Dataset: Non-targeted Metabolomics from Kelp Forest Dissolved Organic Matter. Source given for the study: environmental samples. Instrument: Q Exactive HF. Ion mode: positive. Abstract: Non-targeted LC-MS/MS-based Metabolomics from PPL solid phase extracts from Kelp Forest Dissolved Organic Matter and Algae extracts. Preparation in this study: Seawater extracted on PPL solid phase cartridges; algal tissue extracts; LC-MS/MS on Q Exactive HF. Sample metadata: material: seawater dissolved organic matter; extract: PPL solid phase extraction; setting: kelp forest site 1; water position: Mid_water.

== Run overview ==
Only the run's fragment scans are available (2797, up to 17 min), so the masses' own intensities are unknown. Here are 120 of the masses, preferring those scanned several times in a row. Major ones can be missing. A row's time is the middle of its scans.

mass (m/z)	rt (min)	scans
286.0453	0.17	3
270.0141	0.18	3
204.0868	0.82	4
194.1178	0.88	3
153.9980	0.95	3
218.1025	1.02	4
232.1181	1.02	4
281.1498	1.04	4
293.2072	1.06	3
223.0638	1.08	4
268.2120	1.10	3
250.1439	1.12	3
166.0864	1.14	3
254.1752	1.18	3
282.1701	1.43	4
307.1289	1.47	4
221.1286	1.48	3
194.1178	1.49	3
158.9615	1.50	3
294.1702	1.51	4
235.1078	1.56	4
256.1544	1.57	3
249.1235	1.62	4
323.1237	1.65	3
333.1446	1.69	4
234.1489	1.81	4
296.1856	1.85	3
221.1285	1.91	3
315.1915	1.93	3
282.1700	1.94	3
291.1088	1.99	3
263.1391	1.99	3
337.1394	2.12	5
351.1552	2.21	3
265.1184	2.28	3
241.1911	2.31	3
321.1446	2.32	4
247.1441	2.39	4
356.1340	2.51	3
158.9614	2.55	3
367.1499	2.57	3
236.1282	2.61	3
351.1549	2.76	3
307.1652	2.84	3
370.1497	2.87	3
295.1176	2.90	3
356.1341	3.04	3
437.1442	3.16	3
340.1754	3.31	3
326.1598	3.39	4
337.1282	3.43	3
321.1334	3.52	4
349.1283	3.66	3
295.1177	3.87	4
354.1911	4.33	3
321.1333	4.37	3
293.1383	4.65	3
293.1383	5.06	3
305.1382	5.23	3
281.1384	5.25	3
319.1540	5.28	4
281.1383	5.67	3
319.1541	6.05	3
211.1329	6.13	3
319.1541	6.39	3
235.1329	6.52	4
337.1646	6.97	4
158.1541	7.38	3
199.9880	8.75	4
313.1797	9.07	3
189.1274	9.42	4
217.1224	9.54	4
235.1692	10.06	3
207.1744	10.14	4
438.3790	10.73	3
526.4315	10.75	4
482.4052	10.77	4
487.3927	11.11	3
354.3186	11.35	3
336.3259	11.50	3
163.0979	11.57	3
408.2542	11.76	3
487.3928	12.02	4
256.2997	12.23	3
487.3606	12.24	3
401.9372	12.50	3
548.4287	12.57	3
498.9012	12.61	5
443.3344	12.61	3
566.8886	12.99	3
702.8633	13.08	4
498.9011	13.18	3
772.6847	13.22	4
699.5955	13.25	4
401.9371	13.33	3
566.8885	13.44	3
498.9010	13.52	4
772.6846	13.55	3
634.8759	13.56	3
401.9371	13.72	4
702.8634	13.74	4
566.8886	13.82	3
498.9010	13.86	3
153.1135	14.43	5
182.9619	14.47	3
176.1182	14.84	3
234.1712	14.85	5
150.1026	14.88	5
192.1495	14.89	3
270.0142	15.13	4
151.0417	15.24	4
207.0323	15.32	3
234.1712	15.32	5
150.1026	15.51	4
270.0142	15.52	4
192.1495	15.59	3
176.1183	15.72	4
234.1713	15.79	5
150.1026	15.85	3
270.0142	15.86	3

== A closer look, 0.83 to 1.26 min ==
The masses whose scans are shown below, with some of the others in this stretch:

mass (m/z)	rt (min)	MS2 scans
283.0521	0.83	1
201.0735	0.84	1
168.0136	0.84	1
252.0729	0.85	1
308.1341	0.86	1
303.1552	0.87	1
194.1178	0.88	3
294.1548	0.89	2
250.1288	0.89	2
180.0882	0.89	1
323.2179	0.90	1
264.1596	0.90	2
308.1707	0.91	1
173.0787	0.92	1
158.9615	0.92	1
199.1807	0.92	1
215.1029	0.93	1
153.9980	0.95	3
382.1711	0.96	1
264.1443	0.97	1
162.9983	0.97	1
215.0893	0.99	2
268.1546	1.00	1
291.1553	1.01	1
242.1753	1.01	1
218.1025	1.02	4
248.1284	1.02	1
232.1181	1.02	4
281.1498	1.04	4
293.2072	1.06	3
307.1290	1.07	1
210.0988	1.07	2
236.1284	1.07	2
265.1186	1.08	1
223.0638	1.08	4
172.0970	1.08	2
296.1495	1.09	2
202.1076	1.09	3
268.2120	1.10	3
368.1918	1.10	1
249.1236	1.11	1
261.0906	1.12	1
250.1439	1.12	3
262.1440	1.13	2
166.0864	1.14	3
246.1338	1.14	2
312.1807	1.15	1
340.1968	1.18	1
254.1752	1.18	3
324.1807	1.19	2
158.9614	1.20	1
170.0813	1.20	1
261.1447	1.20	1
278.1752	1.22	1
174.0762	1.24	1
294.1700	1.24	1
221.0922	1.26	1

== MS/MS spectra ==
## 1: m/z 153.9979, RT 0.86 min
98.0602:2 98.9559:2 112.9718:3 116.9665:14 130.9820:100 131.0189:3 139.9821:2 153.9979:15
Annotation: Likely inorganic or metal-containing ion. Estimated probability 0.80.

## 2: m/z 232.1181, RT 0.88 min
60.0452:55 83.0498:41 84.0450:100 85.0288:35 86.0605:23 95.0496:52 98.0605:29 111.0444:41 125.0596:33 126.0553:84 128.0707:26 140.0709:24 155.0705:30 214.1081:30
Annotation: The ion is C10H18NO5+. Estimated probability 1.00.
Peak assignments: 60.0452: C2H6NO+; 83.0498: C5H7O+; 84.0450: C4H6NO+; 85.0288: C4H5O2+; 86.0605: C4H8NO+; 95.0496: C6H7O+; 98.0605: C5H8NO+; 111.0444: C6H7O2+; 125.0596: C7H9O2+; 126.0553: C6H8NO2+; 128.0707: C6H10NO2+; 140.0709: C7H10NO2+ (loss of C3H8O3); 155.0705: C8H11O3+ (loss of C2H7NO2); 214.1081: C10H16NO4+ (loss of H2O)

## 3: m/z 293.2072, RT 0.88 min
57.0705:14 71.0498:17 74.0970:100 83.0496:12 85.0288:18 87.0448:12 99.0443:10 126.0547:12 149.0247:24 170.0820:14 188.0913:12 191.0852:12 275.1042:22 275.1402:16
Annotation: Low-mass fragments fit 99.0443 C5H7O2+, 85.0288 C4H5O2+, 83.0496 C5H7O+, 74.0970 C4H12N+, 71.0498 C4H7O+. Candidate ion formulas, none certain: C13H29N2O5+ 0.28.

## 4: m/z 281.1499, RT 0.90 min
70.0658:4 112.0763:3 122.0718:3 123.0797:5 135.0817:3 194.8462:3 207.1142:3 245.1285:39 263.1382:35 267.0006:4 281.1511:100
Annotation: The ion is C14H21N2O4+.

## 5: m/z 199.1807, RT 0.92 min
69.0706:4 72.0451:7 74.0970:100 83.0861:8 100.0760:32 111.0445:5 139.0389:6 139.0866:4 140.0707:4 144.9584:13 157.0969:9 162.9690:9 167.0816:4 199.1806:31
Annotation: Ion C11H23N2O+, likely [M+H]+ of C11H22N2O; structure open. Estimated probability 0.90. Likely class: Organic carbonic acids and derivatives.
Possible structures for C11H22N2O [M+H]+ (probability): 3-cyclohexyl-1,1-diethylurea, CCN(CC)C(=O)NC1CCCCC1 0.20; not listed 0.80
Peak assignments: 72.0451: C3H6NO+; 74.0970: C4H12N+; 83.0861: C6H11+; 100.0760: C5H10NO+ (loss of C6H13N); 199.1806: C11H23N2O+ (precursor)

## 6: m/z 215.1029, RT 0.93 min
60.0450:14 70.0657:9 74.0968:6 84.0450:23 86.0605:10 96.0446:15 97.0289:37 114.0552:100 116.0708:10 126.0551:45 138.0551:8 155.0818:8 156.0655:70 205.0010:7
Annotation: The ion is C9H15N2O4+. Estimated probability 0.99.
Peak assignments: 60.0450: C2H6NO+; 70.0657: C4H8N+; 74.0968: C4H12N+; 84.0450: C4H6NO+; 86.0605: C4H8NO+; 96.0446: C5H6NO+; 97.0289: C5H5O2+; 114.0552: C5H8NO2+; 116.0708: C5H10NO2+ (loss of C4H5NO2); 126.0551: C6H8NO2+ (loss of C3H7NO2); 138.0551: C7H8NO2+ (loss of C2H7NO2); 155.0818: C7H11N2O2+ (loss of C2H4O2); 156.0655: C7H10NO3+ (loss of C2H5NO)

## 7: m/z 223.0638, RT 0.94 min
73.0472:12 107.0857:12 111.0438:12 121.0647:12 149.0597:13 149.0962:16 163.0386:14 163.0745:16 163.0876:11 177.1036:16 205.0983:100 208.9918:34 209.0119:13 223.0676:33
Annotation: Low-mass fragments fit 121.0647 C8H9O+, 107.0857 C8H11+.

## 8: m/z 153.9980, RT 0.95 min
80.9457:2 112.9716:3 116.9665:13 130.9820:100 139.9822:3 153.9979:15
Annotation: Likely inorganic or metal-containing ion. Estimated probability 0.80.

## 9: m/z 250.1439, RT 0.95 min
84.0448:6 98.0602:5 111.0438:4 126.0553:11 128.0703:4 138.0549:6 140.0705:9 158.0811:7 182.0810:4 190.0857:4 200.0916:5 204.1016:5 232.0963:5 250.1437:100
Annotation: The ion is C14H20NO3+. Estimated probability 0.97.
Peak assignments: 84.0448: C4H6NO+; 98.0602: C5H8NO+; 111.0438: C6H7O2+; 126.0553: C6H8NO2+; 128.0703: C6H10NO2+; 138.0549: C7H8NO2+; 140.0705: C7H10NO2+; 158.0811: C7H12NO3+ (loss of C7H8); 182.0810: C9H12NO3+ (loss of C5H8); 204.1016: C12H14NO2+ (loss of C2H6O); 250.1437: C14H20NO3+ (precursor)

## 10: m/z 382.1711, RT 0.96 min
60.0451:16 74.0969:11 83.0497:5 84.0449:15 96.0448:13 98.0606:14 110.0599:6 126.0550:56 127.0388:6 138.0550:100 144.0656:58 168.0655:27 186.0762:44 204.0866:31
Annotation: Ion C15H28NO10+, likely [M+H]+ of C15H27NO10; structure open. Estimated probability 0.98. Likely class: Organooxygen compounds.
Peak assignments: 60.0451: C2H6NO+; 74.0969: C4H12N+; 83.0497: C5H7O+; 84.0449: C4H6NO+; 96.0448: C5H6NO+; 98.0606: C5H8NO+; 110.0599: C6H8NO+; 126.0550: C6H8NO2+; 127.0388: C6H7O3+; 138.0550: C7H8NO2+; 144.0656: C6H10NO3+; 168.0655: C8H10NO3+; 186.0762: C8H12NO4+; 204.0866: C8H14NO5+

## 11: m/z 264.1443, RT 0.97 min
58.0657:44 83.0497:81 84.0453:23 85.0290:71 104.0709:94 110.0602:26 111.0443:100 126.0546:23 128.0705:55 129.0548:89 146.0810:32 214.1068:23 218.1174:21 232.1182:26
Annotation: The ion is C11H22NO6+. Estimated probability 0.97.
Peak assignments: 58.0657: C3H8N+; 83.0497: C5H7O+; 84.0453: C4H6NO+; 85.0290: C4H5O2+; 104.0709: C4H10NO2+; 110.0602: C6H8NO+; 111.0443: C6H7O2+; 126.0546: C6H8NO2+; 128.0705: C6H10NO2+; 129.0548: C6H9O3+; 146.0810: C6H12NO3+; 232.1182: C10H18NO5+ (loss of CH4O)

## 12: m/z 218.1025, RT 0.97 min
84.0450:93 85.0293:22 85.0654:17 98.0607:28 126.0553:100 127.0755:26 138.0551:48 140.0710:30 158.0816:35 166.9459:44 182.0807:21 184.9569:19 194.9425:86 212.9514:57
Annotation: The ion is C9H16NO5+. Estimated probability 0.97.
Peak assignments: 84.0450: C4H6NO+; 85.0293: C4H5O2+; 85.0654: C5H9O+; 98.0607: C5H8NO+; 126.0553: C6H8NO2+ (loss of C3H8O3); 127.0755: C7H11O2+ (loss of C2H5NO3); 138.0551: C7H8NO2+; 140.0710: C7H10NO2+ (loss of C2H6O3); 158.0816: C7H12NO3+ (loss of C2H4O2)

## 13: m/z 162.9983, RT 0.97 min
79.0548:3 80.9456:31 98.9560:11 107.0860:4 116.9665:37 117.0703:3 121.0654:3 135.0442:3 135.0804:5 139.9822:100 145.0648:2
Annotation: Likely inorganic or metal-containing ion. This scan alone may not settle the call. Estimated probability 0.78.

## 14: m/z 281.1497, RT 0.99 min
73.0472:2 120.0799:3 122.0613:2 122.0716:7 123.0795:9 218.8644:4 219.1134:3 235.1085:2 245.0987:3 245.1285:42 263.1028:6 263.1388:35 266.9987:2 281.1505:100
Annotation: The ion is C14H21N2O4+. Estimated probability 1.00.
Peak assignments: 122.0613: C7H8NO+; 219.1134: C12H15N2O2+ (loss of C2H6O2); 235.1085: C12H15N2O3+ (loss of C2H6O); 245.1285: C14H17N2O2+ (loss of 2 H2O); 263.1388: C14H19N2O3+ (loss of H2O); 281.1505: C14H21N2O4+ (precursor)

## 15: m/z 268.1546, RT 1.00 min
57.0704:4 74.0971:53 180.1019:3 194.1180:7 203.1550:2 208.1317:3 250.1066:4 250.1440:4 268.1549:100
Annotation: The ion is C14H22NO4+. Estimated probability 0.99.
Peak assignments: 57.0704: C4H9+; 74.0971: C4H12N+; 180.1019: C10H14NO2+ (loss of C4H8O2); 194.1180: C11H16NO2+ (loss of C3H6O2); 250.1440: C14H20NO3+ (loss of H2O); 268.1549: C14H22NO4+ (precursor)

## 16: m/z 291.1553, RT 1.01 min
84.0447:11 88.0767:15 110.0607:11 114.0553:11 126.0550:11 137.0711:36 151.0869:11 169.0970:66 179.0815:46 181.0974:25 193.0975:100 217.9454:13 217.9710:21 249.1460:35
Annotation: Ion C12H23N2O6+, likely [M+H]+ of C12H22N2O6; structure open. Estimated probability 0.92.
Peak assignments: 84.0447: C4H6NO+; 88.0767: C4H10NO+; 110.0607: C6H8NO+; 114.0553: C5H8NO2+; 126.0550: C6H8NO2+; 137.0711: C7H9N2O+; 151.0869: C8H11N2O+; 169.0970: C8H13N2O2+; 179.0815: C9H11N2O2+; 181.0974: C9H13N2O2+; 193.0975: C10H13N2O2+; 249.1460: C10H21N2O5+ (loss of C2H2O)

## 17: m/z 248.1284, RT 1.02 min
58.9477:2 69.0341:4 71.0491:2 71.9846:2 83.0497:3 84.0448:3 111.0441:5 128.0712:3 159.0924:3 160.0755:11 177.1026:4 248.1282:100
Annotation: Ion formula probably C14H18NO3+. Estimated probability 0.73.
Peak assignments: 69.0341: C4H5O+; 71.0491: C4H7O+; 83.0497: C5H7O+; 84.0448: C4H6NO+; 111.0441: C6H7O2+; 128.0712: C6H10NO2+; 160.0755: C10H10NO+ (loss of C4H8O2); 248.1282: C14H18NO3+ (precursor)

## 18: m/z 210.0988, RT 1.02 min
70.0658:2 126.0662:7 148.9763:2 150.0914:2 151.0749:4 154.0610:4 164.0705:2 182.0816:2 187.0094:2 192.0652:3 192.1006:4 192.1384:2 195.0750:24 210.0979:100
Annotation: Ion C8H12N5O2+, likely [M+H]+ of C8H11N5O2; structure open. Estimated probability 0.93. Likely class: Imidazopyrimidines.
Possible structures for C8H11N5O2 [M+H]+ (probability): 8-hydroxy-6-imino-1,3,9-trimethylpurin-2-one, Cn1c(=N)c2nc(O)n(C)c2n(C)c1=O 0.08; 2-amino-6-methoxy-7,9-dimethylpurin-8-one, COc1nc(N)nc2c1n(C)c(=O)n2C 0.06; 8-Aminocaffeine, Cn1c(=O)c2c(nc(N)n2C)n(C)c1=O 0.04; Cn1c(=O)c2c(nc(O)n2C)n(C)c1=N (in silico) 0.03; not listed 0.79
Peak assignments: 70.0658: C4H8N+; 126.0662: C5H8N3O+ (loss of C3H4N2O); 151.0749: C7H9N3O+•; 154.0610: C6H8N3O2+ (loss of C2H4N2); 192.0652: C8H8N4O2+•; 195.0750: C7H9N5O2+•; 210.0979: C8H12N5O2+ (precursor)

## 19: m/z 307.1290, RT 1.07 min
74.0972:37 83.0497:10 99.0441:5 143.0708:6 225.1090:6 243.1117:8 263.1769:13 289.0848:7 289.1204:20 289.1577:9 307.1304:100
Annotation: Ion C15H19N2O5+, likely [M+H]+ of C15H18N2O5; structure open. This scan alone may not settle the call. Estimated probability 0.74.
Peak assignments: 74.0972: C4H12N+; 83.0497: C5H7O+; 99.0441: C5H7O2+; 143.0708: C7H11O3+; 243.1117: C11H17NO5+•; 307.1304: C15H19N2O5+ (precursor)

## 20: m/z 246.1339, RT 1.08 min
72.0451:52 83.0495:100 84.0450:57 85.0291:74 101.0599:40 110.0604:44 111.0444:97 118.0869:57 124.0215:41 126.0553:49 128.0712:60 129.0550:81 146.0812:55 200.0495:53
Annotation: The ion is C11H20NO5+. Estimated probability 0.97.
Peak assignments: 72.0451: C3H6NO+; 83.0495: C5H7O+; 84.0450: C4H6NO+; 85.0291: C4H5O2+; 101.0599: C5H9O2+; 110.0604: C6H8NO+; 111.0444: C6H7O2+; 118.0869: C5H12NO2+; 126.0553: C6H8NO2+; 128.0712: C6H10NO2+; 129.0550: C6H9O3+; 146.0812: C6H12NO3+

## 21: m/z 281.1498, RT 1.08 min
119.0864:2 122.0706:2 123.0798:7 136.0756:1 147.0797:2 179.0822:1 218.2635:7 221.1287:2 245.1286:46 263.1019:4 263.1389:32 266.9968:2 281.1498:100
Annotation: The ion is C14H21N2O4+. Estimated probability 1.00.
Peak assignments: 119.0864: C9H11+; 221.1287: C12H17N2O2+ (loss of C2H4O2); 245.1286: C14H17N2O2+ (loss of 2 H2O); 263.1389: C14H19N2O3+ (loss of H2O); 281.1498: C14H21N2O4+ (precursor)

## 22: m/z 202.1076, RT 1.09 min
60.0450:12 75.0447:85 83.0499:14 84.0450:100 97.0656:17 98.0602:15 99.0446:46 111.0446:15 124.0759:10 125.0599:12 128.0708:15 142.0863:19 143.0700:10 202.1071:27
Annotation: The ion is C9H16NO4+. Estimated probability 1.00.
Peak assignments: 60.0450: C2H6NO+; 75.0447: C3H7O2+; 83.0499: C5H7O+; 84.0450: C4H6NO+; 97.0656: C6H9O+; 98.0602: C5H8NO+; 99.0446: C5H7O2+; 111.0446: C6H7O2+ (loss of C3H9NO2); 124.0759: C7H10NO+ (loss of C2H6O3); 125.0599: C7H9O2+ (loss of C2H7NO2); 128.0708: C6H10NO2+ (loss of C3H6O2); 142.0863: C7H12NO2+ (loss of C2H4O2); 143.0700: C7H11O3+ (loss of C2H5NO); 202.1071: C9H16NO4+ (precursor)

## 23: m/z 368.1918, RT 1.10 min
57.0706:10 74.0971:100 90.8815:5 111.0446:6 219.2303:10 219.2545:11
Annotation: Low-mass fragments fit 111.0446 C6H7O2+, 74.0971 C4H12N+. Candidate ion formulas, none certain: C15H30NO9+ 0.31.

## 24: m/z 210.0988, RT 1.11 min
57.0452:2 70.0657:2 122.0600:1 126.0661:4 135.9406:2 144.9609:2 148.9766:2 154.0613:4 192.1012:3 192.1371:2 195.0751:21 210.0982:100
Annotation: Ion C8H12N5O2+, likely [M+H]+ of C8H11N5O2; structure open. Estimated probability 0.94. Likely class: Imidazopyrimidines.
Possible structures for C8H11N5O2 [M+H]+ (probability): 8-hydroxy-6-imino-1,3,9-trimethylpurin-2-one, Cn1c(=N)c2nc(O)n(C)c2n(C)c1=O 0.08; 2-amino-6-methoxy-7,9-dimethylpurin-8-one, COc1nc(N)nc2c1n(C)c(=O)n2C 0.06; 8-Aminocaffeine, Cn1c(=O)c2c(nc(N)n2C)n(C)c1=O 0.04; Cn1c(=O)c2c(nc(O)n2C)n(C)c1=N (in silico) 0.03; not listed 0.79
Peak assignments: 57.0452: C2H5N2+; 70.0657: C4H8N+; 126.0661: C5H8N3O+ (loss of C3H4N2O); 154.0613: C6H8N3O2+ (loss of C2H4N2); 195.0751: C7H9N5O2+•; 210.0982: C8H12N5O2+ (precursor)

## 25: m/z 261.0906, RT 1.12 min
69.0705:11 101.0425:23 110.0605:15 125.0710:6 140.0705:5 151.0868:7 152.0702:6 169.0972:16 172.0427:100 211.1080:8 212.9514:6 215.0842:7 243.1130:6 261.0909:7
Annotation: The ion is C10H17N2O4S+. Estimated probability 0.91.
Peak assignments: 69.0705: C5H9+; 101.0425: C5H9S+; 110.0605: C6H8NO+; 125.0710: C6H9N2O+; 140.0705: C7H10NO2+; 151.0868: C8H11N2O+; 152.0702: C8H10NO2+; 169.0972: C8H13N2O2+ (loss of C2H4O2S); 172.0427: C7H10NO2S+ (loss of C3H7NO2); 211.1080: C10H15N2O3+ (loss of H2OS); 261.0909: C10H17N2O4S+ (precursor)

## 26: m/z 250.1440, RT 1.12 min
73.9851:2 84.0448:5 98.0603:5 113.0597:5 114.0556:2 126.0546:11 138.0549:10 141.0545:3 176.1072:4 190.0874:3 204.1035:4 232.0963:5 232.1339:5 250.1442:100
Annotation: The ion is C14H20NO3+. Estimated probability 1.00.
Peak assignments: 84.0448: C4H6NO+; 98.0603: C5H8NO+; 113.0597: C6H9O2+; 114.0556: C5H8NO2+; 126.0546: C6H8NO2+; 138.0549: C7H8NO2+; 141.0545: C7H9O3+; 176.1072: C11H14NO+ (loss of C3H6O2); 190.0874: C11H12NO2+ (loss of C3H8O); 204.1035: C12H14NO2+ (loss of C2H6O); 232.1339: C14H18NO2+ (loss of H2O); 250.1442: C14H20NO3+ (precursor)

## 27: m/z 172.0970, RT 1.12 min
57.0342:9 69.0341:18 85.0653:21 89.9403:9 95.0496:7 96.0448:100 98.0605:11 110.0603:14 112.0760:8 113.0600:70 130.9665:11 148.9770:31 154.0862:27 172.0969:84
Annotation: The ion is C8H14NO3+. Estimated probability 0.99.
Peak assignments: 57.0342: C3H5O+; 69.0341: C4H5O+; 85.0653: C5H9O+ (loss of C3H5NO2); 95.0496: C6H7O+ (loss of C2H7NO2); 96.0448: C5H6NO+ (loss of C3H8O2); 98.0605: C5H8NO+ (loss of C3H6O2); 110.0603: C6H8NO+ (loss of C2H6O2); 112.0760: C6H10NO+ (loss of C2H4O2); 113.0600: C6H9O2+ (loss of C2H5NO); 154.0862: C8H12NO2+ (loss of H2O); 172.0969: C8H14NO3+ (precursor)

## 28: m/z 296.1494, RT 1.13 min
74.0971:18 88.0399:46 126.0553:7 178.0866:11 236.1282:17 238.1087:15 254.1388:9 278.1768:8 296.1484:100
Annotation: The ion is C15H22NO5+. Estimated probability 0.98.
Peak assignments: 74.0971: C4H12N+; 88.0399: C3H6NO2+; 126.0553: C6H8NO2+; 178.0866: C10H12NO2+; 236.1282: C13H18NO3+ (loss of C2H4O2); 238.1087: C12H16NO4+ (loss of C3H6O); 254.1388: C13H20NO4+ (loss of C2H2O); 296.1484: C15H22NO5+ (precursor)

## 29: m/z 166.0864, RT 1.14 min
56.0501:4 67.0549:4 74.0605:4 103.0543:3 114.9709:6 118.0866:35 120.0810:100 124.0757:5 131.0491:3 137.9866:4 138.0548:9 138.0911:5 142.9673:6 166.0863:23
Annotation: The ion is C9H12NO2+. Estimated probability 1.00.
Peak assignments: 56.0501: C3H6N+; 74.0605: C3H8NO+ (loss of C6H4O); 120.0810: C8H10N+ (loss of CH2O2); 124.0757: C7H10NO+ (loss of C2H2O); 138.0548: C7H8NO2+ (loss of C2H4); 138.0911: C8H12NO+ (loss of CO); 166.0863: C9H12NO2+ (precursor)

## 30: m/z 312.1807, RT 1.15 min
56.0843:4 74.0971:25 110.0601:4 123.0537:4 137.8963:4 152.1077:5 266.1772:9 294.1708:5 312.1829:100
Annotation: The ion is C16H26NO5+. Estimated probability 0.99.
Peak assignments: 74.0971: C4H12N+; 110.0601: C6H8NO+; 152.1077: C9H14NO+; 294.1708: C16H24NO4+ (loss of H2O); 312.1829: C16H26NO5+ (precursor)

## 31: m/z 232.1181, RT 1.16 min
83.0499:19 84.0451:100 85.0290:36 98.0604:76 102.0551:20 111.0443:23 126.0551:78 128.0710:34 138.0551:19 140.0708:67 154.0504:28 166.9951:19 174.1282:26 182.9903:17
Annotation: The ion is C10H18NO5+. Estimated probability 0.99.
Peak assignments: 83.0499: C5H7O+; 84.0451: C4H6NO+; 85.0290: C4H5O2+; 98.0604: C5H8NO+; 102.0551: C4H8NO2+; 111.0443: C6H7O2+; 126.0551: C6H8NO2+; 128.0710: C6H10NO2+; 138.0551: C7H8NO2+; 140.0708: C7H10NO2+ (loss of C3H8O3); 154.0504: C7H8NO3+

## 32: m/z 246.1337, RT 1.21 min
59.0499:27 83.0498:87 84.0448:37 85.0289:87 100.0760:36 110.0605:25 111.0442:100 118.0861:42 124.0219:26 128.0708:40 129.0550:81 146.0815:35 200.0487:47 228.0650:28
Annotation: The ion is C11H20NO5+. Estimated probability 0.97.
Peak assignments: 59.0499: C3H7O+; 83.0498: C5H7O+; 84.0448: C4H6NO+; 85.0289: C4H5O2+; 100.0760: C5H10NO+; 110.0605: C6H8NO+; 111.0442: C6H7O2+; 118.0861: C5H12NO2+; 128.0708: C6H10NO2+; 129.0550: C6H9O3+; 146.0815: C6H12NO3+

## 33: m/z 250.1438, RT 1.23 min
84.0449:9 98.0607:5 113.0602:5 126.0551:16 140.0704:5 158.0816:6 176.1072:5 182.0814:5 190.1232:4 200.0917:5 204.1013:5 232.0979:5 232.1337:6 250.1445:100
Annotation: The ion is C14H20NO3+. Estimated probability 1.00.
Peak assignments: 84.0449: C4H6NO+; 98.0607: C5H8NO+; 113.0602: C6H9O2+; 126.0551: C6H8NO2+; 140.0704: C7H10NO2+; 158.0816: C7H12NO3+ (loss of C7H8); 176.1072: C11H14NO+ (loss of C3H6O2); 182.0814: C9H12NO3+ (loss of C5H8); 190.1232: C12H16NO+ (loss of C2H4O2); 232.1337: C14H18NO2+ (loss of H2O); 250.1445: C14H20NO3+ (precursor)

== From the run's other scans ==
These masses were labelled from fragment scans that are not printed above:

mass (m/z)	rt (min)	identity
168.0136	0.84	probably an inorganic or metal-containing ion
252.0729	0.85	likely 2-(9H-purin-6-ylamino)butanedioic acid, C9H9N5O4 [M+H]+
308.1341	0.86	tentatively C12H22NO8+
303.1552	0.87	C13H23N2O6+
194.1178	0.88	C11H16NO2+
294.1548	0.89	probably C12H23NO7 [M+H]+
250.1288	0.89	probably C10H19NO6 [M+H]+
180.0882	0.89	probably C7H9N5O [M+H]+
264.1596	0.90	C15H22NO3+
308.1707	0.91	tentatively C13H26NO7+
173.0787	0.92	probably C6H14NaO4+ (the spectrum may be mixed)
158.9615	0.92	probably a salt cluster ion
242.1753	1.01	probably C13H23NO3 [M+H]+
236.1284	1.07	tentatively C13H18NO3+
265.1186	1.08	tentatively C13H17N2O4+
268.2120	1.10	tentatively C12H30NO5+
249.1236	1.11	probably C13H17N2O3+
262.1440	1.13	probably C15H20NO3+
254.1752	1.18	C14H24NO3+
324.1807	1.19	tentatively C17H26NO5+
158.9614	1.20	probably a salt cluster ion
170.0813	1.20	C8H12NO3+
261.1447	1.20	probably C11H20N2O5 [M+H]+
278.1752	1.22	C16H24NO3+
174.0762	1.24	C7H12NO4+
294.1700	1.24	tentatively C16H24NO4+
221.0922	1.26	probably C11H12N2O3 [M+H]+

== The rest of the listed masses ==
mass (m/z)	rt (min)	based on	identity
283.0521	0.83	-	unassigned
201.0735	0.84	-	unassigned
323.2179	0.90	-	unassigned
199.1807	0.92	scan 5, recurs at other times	probably C11H22N2O [M+H]+ (perhaps background, or a peak's tail)
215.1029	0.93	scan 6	C9H15N2O4+
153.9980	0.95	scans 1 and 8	probably an inorganic or metal-containing ion
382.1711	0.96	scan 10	probably C15H27NO10 [M+H]+
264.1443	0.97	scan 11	C11H22NO6+
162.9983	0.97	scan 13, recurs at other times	probably an inorganic or metal-containing ion (perhaps background, or a peak's tail)
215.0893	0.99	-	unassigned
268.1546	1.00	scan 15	C14H22NO4+
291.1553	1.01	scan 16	probably C12H22N2O6 [M+H]+
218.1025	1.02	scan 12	C9H16NO5+
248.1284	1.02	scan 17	tentatively C14H18NO3+
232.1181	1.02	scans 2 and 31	C10H18NO5+
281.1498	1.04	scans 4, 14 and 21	probably C14H21N2O4+
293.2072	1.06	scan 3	unassigned
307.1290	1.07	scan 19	probably C15H18N2O5 [M+H]+
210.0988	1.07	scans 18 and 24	probably C8H11N5O2 [M+H]+
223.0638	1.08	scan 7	unassigned
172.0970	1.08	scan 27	C8H14NO3+
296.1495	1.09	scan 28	C15H22NO5+
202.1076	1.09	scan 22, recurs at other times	C9H16NO4+ (perhaps background, or a peak's tail)
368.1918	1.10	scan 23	unassigned
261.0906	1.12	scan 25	C10H17N2O4S+
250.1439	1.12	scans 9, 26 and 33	C14H20NO3+
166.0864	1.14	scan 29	C9H12NO2+
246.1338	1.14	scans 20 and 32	C11H20NO5+
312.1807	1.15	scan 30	C16H26NO5+
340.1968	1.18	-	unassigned